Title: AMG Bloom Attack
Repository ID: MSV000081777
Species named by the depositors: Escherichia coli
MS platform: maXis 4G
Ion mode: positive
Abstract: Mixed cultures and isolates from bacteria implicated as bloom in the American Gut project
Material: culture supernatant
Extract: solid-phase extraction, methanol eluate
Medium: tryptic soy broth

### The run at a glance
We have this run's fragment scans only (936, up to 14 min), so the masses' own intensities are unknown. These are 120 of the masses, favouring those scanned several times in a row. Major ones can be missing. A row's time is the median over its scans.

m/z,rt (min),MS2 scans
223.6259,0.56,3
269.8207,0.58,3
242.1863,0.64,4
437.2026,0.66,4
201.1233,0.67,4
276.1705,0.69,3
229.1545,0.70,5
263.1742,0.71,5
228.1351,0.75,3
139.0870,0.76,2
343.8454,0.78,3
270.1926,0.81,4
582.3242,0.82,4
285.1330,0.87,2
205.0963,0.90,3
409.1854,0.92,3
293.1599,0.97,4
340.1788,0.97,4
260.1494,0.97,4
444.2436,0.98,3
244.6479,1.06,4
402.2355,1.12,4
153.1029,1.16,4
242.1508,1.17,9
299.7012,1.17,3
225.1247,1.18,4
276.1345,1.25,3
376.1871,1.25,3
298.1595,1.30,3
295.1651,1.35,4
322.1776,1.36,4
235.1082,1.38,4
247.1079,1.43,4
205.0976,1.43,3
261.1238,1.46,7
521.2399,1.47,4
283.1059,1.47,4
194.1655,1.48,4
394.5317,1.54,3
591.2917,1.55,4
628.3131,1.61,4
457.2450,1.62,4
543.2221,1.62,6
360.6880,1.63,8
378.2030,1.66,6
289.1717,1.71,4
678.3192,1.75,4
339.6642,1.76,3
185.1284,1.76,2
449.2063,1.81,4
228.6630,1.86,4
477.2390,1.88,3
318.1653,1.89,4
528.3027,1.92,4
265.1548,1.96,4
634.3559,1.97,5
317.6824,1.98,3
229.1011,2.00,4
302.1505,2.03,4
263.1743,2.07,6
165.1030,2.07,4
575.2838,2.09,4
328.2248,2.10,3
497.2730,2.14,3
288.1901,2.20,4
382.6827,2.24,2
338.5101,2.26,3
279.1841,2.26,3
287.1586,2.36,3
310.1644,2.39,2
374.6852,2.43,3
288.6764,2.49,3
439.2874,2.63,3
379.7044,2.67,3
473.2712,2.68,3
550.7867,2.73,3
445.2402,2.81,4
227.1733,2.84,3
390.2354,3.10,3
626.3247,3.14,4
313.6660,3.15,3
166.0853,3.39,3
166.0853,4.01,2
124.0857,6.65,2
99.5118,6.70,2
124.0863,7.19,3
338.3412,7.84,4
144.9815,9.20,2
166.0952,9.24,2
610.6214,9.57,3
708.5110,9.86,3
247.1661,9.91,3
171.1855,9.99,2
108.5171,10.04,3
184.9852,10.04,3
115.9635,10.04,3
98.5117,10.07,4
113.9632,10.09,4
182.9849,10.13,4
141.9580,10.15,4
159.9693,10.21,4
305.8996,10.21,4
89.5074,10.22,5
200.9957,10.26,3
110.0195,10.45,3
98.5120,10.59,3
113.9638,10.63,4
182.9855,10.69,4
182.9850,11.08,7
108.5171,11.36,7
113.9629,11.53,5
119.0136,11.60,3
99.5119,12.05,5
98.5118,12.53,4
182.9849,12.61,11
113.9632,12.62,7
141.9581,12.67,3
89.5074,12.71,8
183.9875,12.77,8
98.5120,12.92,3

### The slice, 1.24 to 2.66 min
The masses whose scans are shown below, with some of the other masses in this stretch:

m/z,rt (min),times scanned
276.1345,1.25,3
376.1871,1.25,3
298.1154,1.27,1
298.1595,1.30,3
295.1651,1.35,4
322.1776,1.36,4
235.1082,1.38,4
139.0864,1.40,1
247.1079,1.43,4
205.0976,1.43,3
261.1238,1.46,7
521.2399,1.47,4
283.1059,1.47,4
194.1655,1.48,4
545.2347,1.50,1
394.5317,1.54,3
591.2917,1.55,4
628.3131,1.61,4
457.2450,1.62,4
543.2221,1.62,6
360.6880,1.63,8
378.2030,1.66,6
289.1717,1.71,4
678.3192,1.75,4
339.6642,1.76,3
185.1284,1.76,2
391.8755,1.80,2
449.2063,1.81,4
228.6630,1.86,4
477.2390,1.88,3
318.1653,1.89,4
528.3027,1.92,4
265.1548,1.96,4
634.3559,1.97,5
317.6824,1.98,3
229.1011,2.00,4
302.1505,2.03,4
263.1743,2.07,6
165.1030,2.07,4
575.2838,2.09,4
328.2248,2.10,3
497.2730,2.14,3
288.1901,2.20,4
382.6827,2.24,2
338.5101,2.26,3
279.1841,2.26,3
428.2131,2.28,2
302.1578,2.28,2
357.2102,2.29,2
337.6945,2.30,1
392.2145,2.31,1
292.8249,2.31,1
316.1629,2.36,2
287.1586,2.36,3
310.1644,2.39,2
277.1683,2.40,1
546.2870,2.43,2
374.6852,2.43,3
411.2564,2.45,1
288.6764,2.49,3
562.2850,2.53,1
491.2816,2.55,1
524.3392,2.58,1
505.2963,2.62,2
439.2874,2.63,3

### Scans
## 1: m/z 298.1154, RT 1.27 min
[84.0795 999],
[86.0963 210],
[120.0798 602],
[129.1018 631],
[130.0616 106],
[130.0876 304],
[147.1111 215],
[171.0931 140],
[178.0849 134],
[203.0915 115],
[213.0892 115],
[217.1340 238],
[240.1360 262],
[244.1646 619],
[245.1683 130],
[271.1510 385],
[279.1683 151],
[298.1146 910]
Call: Composition C14H17N3NaO3+; not identified further. Likely class: Carboxylic acids and derivatives. This ion alone may not settle the call.
Fragment ions: 298.1146: C14H17N3NaO3+ precursor | 217.1340: C13H17N2O+ loss of CNNaO2 | 129.1018: C6H13N2O+ loss of C8H4NNaO2 | 120.0798: C8H10N+ loss of C6H7N2NaO3 | 86.0963: C5H12N+ | 84.0795: C5H10N+

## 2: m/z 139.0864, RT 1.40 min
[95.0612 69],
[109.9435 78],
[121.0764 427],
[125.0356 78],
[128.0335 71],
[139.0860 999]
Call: Likely formula C7H10N2O ([M+H]+, ion C7H11N2O+).
Structure candidates for C7H10N2O [M+H]+, most likely first: 1-(4-amino-2-pyridinyl)ethanol, CC(O)c1cc(N)ccn1: 0.28 | 2-(pyridin-2-ylamino)ethanol, OCCNc1ccccn1: 0.05 | 3-(1H-imidazol-2-yl)but-2-en-1-ol, CC(=CCO)c1ncc[nH]1: 0.04 | something else: 0.63
Fragment ions: 139.0860: C7H11N2O+ precursor | 121.0764: C7H9N2+ loss of H2O | 95.0612: C5H7N2+ loss of C2H4O

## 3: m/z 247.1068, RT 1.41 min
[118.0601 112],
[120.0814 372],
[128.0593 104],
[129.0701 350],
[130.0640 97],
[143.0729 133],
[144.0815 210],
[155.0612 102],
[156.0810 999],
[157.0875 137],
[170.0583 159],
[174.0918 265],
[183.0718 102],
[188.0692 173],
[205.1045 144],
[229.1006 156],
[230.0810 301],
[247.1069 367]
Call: Likely formula C13H14N2O3 ([M+H]+, ion C13H15N2O3+).
Structure candidates for C13H14N2O3 [M+H]+, most likely first: O=C(O)C1Cc2c([nH]c3ccccc23)C(CO)N1: 0.50 | O=C(O)C1Cc2c([nH]c3ccccc23)CN1CO: 0.04 | N-Acetyltryptophan, CC(=O)NC(Cc1c[nH]c2ccccc12)C(=O)O: 0.03 | something else: 0.43
Fragment ions: 247.1069: C13H15N2O3+ precursor | 230.0810: C13H12NO3+ loss of NH3 | 188.0692: C11H10NO2+ loss of C2H5NO | 174.0918: C11H12NO+ loss of C2H3NO2 | 170.0583: C11H8NO+ loss of C2H7NO2 | 156.0810: C11H10N+ loss of C2H5NO3 | 155.0612: C10H7N2+ loss of C3H8O3 | 144.0815: C10H10N+ loss of C3H5NO3 | 130.0640: C9H8N+ loss of C4H7NO3 | 129.0701: C10H9+ loss of C3H6N2O3 | 120.0814: C8H10N+ loss of C5H5NO3

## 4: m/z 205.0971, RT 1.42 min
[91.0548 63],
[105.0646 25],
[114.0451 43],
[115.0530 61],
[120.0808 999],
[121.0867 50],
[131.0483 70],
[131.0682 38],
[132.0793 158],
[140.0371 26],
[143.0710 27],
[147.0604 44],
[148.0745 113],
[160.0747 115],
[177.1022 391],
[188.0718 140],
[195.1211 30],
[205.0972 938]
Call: Composition C11H13N2O2+; not identified further. Likely class: Carboxylic acids and derivatives.
Fragment ions: 205.0972: C11H13N2O2+ precursor | 188.0718: C11H10NO2+ loss of NH3 | 177.1022: C10H13N2O+ loss of CO | 160.0747: C10H10NO+ loss of CH3NO | 148.0745: C9H10NO+ loss of C2H3NO | 132.0793: C9H10N+ loss of C2H3NO2 | 131.0483: C9H7O+ loss of C2H6N2O | 120.0808: C8H10N+ loss of C3H3NO2 | 115.0530: C9H7+ loss of C2H6N2O2 | 91.0548: C7H7+ loss of C4H6N2O2

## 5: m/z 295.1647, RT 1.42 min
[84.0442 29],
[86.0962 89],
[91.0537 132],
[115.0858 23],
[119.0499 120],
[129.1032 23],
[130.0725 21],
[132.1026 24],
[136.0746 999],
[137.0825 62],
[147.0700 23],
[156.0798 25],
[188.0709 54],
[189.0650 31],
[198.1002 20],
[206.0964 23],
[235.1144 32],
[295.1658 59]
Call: H-Tyr-Leu-OH, CC(C)CC(NC(=O)C(N)Cc1ccc(O)cc1)C(=O)O or a close isomer (C15H22N2O4, [M+H]+). Likely class: Carboxylic acids and derivatives.
Structure candidates for C15H22N2O4 [M+H]+, most likely first: H-Tyr-Leu-OH, CC(C)CC(NC(=O)C(N)Cc1ccc(O)cc1)C(=O)O: 0.38 | H-Tyr-Ile-OH, CCC(C)C(NC(=O)C(N)Cc1ccc(O)cc1)C(=O)O: 0.09 | something else: 0.53
Fragment ions: 295.1658: C15H23N2O4+ precursor | 136.0746: C8H10NO+ loss of C7H13NO3 | 119.0499: C8H7O+ loss of C7H16N2O3 | 91.0537: C7H7+ | 86.0962: C5H12N+

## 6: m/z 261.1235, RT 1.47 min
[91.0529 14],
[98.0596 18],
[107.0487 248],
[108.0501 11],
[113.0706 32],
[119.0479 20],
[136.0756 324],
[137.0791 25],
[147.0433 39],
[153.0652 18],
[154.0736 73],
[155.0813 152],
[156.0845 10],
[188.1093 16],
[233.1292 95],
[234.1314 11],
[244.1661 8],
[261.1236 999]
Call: Formula C14H16N2O3, ion [M+H]+. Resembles cyclo(tyrosyl-prolyl) (O=C1C(Cc2ccc(O)cc2)N=C(O)C2CCCN12) but not peak for peak; possibly an isomer. Class: Organic acids and derivatives > Carboxylic acids and derivatives.
Fragment ions: 261.1236: C14H17N2O3+ precursor | 233.1292: C13H17N2O2+ loss of CO | 155.0813: C7H11N2O2+ loss of C7H6O | 153.0652: C7H9N2O2+ loss of C7H8O | 147.0433: C9H7O2+ loss of C5H10N2O | 136.0756: C8H10NO+ loss of C6H7NO2 | 119.0479: C8H7O+ loss of C6H10N2O2 | 113.0706: C5H9N2O+ loss of C9H8O2 | 107.0487: C7H7O+ loss of C7H10N2O2 | 98.0596: C5H8NO+ loss of C9H9NO2 | 91.0529: C7H7+ loss of C7H10N2O3

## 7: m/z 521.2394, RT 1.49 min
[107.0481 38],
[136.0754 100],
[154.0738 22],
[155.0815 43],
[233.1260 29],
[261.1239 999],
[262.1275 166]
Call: Appears at about the same time as scan 6, and the two masses fit one molecule, C14H16N2O3, as [M+H]+ there and [2M+H]+ here. The ion is then C28H33N4O6+.
Fragment ions: 261.1239: C14H17N2O3+ | 155.0815: C7H11N2O2+ | 136.0754: C8H10NO+

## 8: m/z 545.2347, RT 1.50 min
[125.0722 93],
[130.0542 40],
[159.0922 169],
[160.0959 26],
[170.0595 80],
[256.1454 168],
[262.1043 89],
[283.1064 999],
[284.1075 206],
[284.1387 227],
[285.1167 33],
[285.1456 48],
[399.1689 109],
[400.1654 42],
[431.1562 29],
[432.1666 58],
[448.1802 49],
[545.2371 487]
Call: Likely formula C25H32N6O8 ([M+H]+, ion C25H33N6O8+). Likely class: Polypeptides.
Structure candidates for C25H32N6O8 [M+H]+, most likely first: NC(=O)CCC(NC(=O)C(CC(=O)O)NC(=O)C(Cc1c[nH]c2ccccc12)NC(=O)C1CCCN1)C(=O)O (in silico): 0.21 | something else: 0.79
Fragment ions: 545.2371: C25H33N6O8+ precursor | 448.1802: C20H26N5O7+ loss of C5H7NO | 400.1654: C24H22N3O3+ | 284.1387: C16H18N3O2+ | 283.1064: C16H15N2O3+ | 256.1454: C15H18N3O+ | 170.0595: C11H8NO+ | 159.0922: C10H11N2+ | 125.0722: C6H9N2O+

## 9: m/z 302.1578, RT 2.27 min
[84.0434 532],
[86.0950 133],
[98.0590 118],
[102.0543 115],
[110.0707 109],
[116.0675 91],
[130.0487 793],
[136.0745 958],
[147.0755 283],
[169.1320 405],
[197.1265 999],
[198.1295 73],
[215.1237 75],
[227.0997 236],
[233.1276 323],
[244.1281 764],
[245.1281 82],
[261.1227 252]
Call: Small ions: 102.0543 C4H8NO2+, 86.0950 C5H12N+.

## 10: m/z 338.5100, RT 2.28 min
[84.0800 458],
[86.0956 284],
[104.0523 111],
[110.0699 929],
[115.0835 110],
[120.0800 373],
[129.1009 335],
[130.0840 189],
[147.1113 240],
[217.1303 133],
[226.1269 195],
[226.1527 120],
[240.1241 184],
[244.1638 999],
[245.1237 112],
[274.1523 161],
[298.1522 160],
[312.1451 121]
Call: Small ions: 86.0956 C5H12N+, 84.0800 C5H10N+.

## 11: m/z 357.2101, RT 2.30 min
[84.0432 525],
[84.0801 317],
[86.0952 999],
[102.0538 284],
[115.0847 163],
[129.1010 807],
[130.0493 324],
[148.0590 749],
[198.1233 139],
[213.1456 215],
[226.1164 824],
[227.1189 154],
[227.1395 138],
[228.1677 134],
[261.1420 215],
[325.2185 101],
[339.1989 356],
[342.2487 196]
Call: Likely formula C16H28N4O5 ([M+H]+, ion C16H29N4O5+).
Fragment ions: 339.1989: C16H27N4O4+ loss of H2O | 261.1420: C11H21N2O5+ loss of C5H8N2 | 228.1677: C11H22N3O2+ loss of C5H7NO3 | 227.1395: C11H19N2O3+ loss of C5H10N2O2 | 226.1164: C10H16N3O3+ loss of C6H13NO2 | 198.1233: C9H16N3O2+ loss of C7H13NO3 | 148.0590: C5H10NO4+ | 130.0493: C5H8NO3+ | 129.1010: C6H13N2O+ | 115.0847: C5H11N2O+ | 102.0538: C4H8NO2+ | 86.0952: C5H12N+ | 84.0801: C5H10N+ | 84.0432: C4H6NO+

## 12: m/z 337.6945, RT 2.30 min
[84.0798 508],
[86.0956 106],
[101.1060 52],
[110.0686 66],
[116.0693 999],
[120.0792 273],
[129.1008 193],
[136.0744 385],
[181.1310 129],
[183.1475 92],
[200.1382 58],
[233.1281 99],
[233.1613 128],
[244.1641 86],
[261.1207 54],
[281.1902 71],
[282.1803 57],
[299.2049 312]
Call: Small ions: 116.0693 C5H10NO2+, 101.1060 C5H13N2+, 86.0956 C5H12N+, 84.0798 C5H10N+.

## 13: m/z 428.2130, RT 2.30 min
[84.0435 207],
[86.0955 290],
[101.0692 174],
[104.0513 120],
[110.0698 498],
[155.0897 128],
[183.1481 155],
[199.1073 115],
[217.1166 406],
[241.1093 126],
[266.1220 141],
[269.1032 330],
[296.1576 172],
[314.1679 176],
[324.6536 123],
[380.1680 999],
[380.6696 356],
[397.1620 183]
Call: Small ions: 101.0692 C4H9N2O+, 86.0955 C5H12N+.

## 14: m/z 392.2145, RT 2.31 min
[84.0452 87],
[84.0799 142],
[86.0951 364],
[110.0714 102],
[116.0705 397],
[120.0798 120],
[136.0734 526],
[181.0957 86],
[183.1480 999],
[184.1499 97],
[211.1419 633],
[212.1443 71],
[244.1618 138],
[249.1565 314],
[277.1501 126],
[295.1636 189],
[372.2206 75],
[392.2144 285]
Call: Tentatively Pro-Leu-Tyr, CC(C)CC(NC(=O)C1CCCN1)C(=O)NC(Cc1ccc(O)cc1)C(=O)O or a related isomer (C20H29N3O5, [M+H]+).
Structure candidates for C20H29N3O5 [M+H]+, most likely first: Pro-Leu-Tyr, CC(C)CC(NC(=O)C1CCCN1)C(=O)NC(Cc1ccc(O)cc1)C(=O)O: 0.13 | Pro-Ile-Tyr, CCC(C)C(NC(=O)C1CCCN1)C(=O)NC(Cc1ccc(O)cc1)C(=O)O: 0.07 | something else: 0.80
Fragment ions: 392.2144: C20H30N3O5+ precursor | 295.1636: C15H23N2O4+ loss of C5H7NO | 211.1419: C11H19N2O2+ loss of C9H11NO3 | 183.1480: C10H19N2O+ | 181.0957: C9H13N2O2+ | 120.0798: C8H10N+ | 116.0705: C5H10NO2+ | 110.0714: C5H8N3+ | 86.0951: C5H12N+ | 84.0799: C5H10N+ | 84.0452: C4H6NO+

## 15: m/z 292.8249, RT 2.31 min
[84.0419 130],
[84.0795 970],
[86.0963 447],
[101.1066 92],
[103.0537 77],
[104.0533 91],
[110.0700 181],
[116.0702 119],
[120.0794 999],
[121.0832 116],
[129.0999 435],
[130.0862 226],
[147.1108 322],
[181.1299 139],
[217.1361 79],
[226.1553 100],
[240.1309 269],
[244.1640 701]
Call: Small ions: 86.0963 C5H12N+, 84.0795 C5H10N+.

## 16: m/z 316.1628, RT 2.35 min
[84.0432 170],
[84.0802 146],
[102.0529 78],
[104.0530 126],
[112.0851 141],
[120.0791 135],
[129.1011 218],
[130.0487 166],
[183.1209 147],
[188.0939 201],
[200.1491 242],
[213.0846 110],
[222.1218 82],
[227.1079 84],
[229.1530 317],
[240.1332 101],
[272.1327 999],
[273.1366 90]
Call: Small ions: 84.0802 C5H10N+.

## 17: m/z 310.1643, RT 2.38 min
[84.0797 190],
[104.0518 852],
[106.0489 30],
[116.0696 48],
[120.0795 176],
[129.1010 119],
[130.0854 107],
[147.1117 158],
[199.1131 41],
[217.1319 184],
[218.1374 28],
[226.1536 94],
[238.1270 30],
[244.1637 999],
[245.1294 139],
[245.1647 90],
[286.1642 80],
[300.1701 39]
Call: Tentative composition C16H24NO5+. Possibly formed in the source. Some main peaks are unassigned, so the spectrum may be mixed.

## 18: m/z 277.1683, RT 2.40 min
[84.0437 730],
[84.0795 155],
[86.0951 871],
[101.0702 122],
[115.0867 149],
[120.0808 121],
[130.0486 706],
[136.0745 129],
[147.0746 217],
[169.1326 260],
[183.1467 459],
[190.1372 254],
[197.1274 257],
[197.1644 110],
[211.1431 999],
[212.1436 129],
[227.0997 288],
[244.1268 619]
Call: Small ions: 120.0808 C8H10N+, 115.0867 C5H11N2O+, 101.0702 C4H9N2O+, 86.0951 C5H12N+, 84.0795 C5H10N+.

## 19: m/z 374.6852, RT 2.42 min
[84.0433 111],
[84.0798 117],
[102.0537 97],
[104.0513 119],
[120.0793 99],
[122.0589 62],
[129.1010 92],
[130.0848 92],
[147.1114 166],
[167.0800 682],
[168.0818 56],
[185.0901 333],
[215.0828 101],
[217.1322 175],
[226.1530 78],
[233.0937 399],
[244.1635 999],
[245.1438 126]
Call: Small ions: 147.1114 C6H15N2O2+, 102.0537 C4H8NO2+, 84.0798 C5H10N+.

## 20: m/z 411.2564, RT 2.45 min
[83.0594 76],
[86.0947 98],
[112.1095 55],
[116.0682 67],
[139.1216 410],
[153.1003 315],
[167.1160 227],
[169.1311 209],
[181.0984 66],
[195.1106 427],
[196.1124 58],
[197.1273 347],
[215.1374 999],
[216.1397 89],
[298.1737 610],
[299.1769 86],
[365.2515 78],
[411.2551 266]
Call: Likely formula C20H34N4O5 ([M+H]+, ion C20H35N4O5+). A better scan would help confirm this.
Fragment ions: 411.2551: C20H35N4O5+ precursor | 365.2515: C19H33N4O3+ loss of CH2O2 | 298.1737: C14H24N3O4+ loss of C6H11NO | 215.1374: C10H19N2O3+ loss of C10H16N2O2 | 197.1273: C10H17N2O2+ | 195.1106: C10H15N2O2+ | 181.0984: C9H13N2O2+ | 167.1160: C9H15N2O+ | 153.1003: C8H13N2O+ | 139.1216: C8H15N2+ | 86.0947: C5H12N+ | 83.0594: C4H7N2+

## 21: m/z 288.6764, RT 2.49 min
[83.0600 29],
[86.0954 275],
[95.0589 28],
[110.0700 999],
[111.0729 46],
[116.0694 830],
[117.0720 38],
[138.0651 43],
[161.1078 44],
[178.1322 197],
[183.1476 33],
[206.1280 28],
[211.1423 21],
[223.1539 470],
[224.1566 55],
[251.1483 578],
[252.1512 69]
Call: Small ions: 86.0954 C5H12N+.

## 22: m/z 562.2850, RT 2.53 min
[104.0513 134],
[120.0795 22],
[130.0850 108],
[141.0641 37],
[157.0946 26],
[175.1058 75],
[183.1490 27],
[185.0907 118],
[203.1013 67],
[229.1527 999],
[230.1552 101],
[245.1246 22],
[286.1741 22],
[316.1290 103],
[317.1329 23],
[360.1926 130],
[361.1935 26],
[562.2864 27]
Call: Likely formula C24H43N5O8S ([M+H]+, ion C24H44N5O8S+).
Fragment ions: 562.2864: C24H44N5O8S+ precursor | 203.1013: C8H15N2O4+ | 185.0907: C8H13N2O3+ | 130.0850: C6H12NO2+ | 104.0513: C4H10NS+

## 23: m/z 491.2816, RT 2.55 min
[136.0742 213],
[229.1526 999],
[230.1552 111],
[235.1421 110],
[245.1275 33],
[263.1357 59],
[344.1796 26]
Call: Tentative composition C25H39N4O6+.
Fragment ions: 235.1421: C13H19N2O2+ | 229.1526: C11H21N2O3+

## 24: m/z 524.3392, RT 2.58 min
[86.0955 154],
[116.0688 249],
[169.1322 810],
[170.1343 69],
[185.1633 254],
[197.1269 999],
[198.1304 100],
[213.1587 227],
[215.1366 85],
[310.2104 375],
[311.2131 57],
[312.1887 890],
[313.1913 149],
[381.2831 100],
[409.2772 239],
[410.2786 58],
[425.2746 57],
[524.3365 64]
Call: Likely formula C26H45N5O6 ([M+H]+, ion C26H46N5O6+). A better scan would help confirm this.
Structure candidates for C26H45N5O6 [M+H]+, most likely first: CC(C)CC(NC(=O)C(N)C(C)C)C(=O)N1CCCC1C(=O)NC(C(=O)N1CCCC1C(=O)O)C(C)C: 0.43 | something else: 0.57
Fragment ions: 425.2746: C21H37N4O5+ loss of C5H9NO | 409.2772: C21H37N4O4+ loss of C5H9NO2 | 381.2831: C20H37N4O3+ loss of C6H9NO3 | 213.1587: C11H21N2O2+ | 197.1269: C10H17N2O2+ | 185.1633: C10H21N2O+ | 169.1322: C9H17N2O+ | 86.0955: C5H12N+

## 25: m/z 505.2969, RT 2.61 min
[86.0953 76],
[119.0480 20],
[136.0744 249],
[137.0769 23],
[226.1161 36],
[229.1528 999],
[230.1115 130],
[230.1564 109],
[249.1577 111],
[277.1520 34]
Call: Likely formula C26H40N4O6 ([M+H]+, ion C26H41N4O6+).
Fragment ions: 230.1115: C9H16N3O4+ | 229.1528: C11H21N2O3+ | 136.0744: C8H10NO+ | 86.0953: C5H12N+

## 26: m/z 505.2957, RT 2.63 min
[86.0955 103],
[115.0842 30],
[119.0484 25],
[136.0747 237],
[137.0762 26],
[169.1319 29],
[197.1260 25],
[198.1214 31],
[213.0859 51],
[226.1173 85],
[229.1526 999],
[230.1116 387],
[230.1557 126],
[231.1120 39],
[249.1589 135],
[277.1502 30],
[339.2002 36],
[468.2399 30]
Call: Likely formula C26H40N4O6 ([M+H]+, ion C26H41N4O6+).
Fragment ions: 249.1589: C14H21N2O2+ | 230.1116: C9H16N3O4+ | 229.1526: C11H21N2O3+ | 226.1173: C10H16N3O3+ | 213.0859: C9H13N2O4+ | 136.0747: C8H10NO+ | 86.0955: C5H12N+

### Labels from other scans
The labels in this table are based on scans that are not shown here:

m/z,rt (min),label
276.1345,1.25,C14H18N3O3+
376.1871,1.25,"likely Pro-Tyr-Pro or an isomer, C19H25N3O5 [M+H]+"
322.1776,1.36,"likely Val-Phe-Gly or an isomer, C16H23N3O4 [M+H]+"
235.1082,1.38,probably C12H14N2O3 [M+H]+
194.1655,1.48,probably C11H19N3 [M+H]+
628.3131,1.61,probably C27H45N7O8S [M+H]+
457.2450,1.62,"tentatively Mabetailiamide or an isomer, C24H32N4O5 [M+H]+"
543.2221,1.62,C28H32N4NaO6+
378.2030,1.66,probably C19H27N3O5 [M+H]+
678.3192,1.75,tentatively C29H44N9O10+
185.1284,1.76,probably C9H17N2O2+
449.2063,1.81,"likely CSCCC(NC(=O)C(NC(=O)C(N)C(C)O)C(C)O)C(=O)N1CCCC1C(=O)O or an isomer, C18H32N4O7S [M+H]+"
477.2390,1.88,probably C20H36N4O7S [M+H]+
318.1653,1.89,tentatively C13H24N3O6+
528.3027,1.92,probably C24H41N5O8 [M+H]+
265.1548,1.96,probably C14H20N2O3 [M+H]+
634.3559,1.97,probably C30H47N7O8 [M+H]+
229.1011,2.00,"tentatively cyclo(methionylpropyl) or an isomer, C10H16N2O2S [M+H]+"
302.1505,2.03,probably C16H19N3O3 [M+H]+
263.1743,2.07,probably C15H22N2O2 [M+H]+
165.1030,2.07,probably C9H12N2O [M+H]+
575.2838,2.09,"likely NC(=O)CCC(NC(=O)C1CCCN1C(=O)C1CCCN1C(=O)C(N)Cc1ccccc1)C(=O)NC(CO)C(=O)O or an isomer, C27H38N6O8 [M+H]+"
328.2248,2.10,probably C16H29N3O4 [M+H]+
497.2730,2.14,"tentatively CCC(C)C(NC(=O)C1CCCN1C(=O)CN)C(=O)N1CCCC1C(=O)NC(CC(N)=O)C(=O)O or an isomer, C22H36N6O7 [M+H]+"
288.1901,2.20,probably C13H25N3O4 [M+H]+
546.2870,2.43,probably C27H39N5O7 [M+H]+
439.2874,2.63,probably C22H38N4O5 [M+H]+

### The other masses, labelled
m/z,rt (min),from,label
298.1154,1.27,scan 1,probably C14H17N3NaO3+
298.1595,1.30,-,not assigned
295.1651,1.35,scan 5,"H-Tyr-Leu-OH or an isomer, C15H22N2O4 [M+H]+"
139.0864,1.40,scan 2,probably C7H10N2O [M+H]+
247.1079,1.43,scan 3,probably C13H14N2O3 [M+H]+
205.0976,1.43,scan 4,C11H13N2O2+
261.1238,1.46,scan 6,"tentatively cyclo(tyrosyl-prolyl) or an isomer, C14H16N2O3 [M+H]+"
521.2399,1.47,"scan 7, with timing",probably [2M+H]+ of the molecule that gives 261.1238 (tentatively cyclo(tyrosyl-prolyl) or an isomer)
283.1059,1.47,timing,probably [M+Na]+ of the molecule that gives 261.1238 (tentatively cyclo(tyrosyl-prolyl) or an isomer)
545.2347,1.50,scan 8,probably C25H32N6O8 [M+H]+
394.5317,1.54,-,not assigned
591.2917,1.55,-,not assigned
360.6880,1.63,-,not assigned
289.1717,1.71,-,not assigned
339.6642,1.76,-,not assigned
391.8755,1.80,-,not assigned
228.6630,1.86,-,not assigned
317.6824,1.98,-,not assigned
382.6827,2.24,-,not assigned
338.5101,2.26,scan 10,not assigned
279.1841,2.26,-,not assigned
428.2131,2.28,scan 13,not assigned
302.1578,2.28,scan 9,not assigned
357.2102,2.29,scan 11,probably C16H28N4O5 [M+H]+
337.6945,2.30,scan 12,not assigned
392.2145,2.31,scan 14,"tentatively Pro-Leu-Tyr or an isomer, C20H29N3O5 [M+H]+"
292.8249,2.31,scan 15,not assigned
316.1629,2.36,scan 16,not assigned
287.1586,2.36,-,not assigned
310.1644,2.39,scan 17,tentatively C16H24NO5+ (the spectrum may be mixed)
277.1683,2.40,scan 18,not assigned
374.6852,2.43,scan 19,not assigned
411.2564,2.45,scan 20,probably C20H34N4O5 [M+H]+
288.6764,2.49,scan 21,not assigned
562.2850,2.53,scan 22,probably C24H43N5O8S [M+H]+
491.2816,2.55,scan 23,tentatively C25H39N4O6+
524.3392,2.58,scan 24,probably C26H45N5O6 [M+H]+
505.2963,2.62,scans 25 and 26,probably C26H40N4O6 [M+H]+

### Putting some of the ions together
- At 1.46 min, 3 masses probably come from one molecule, tentatively cyclo(tyrosyl-prolyl) or an isomer (C14H16N2O3): 261.1238 [M+H]+, 283.1059 [M+Na]+ and 521.2399 [2M+H]+.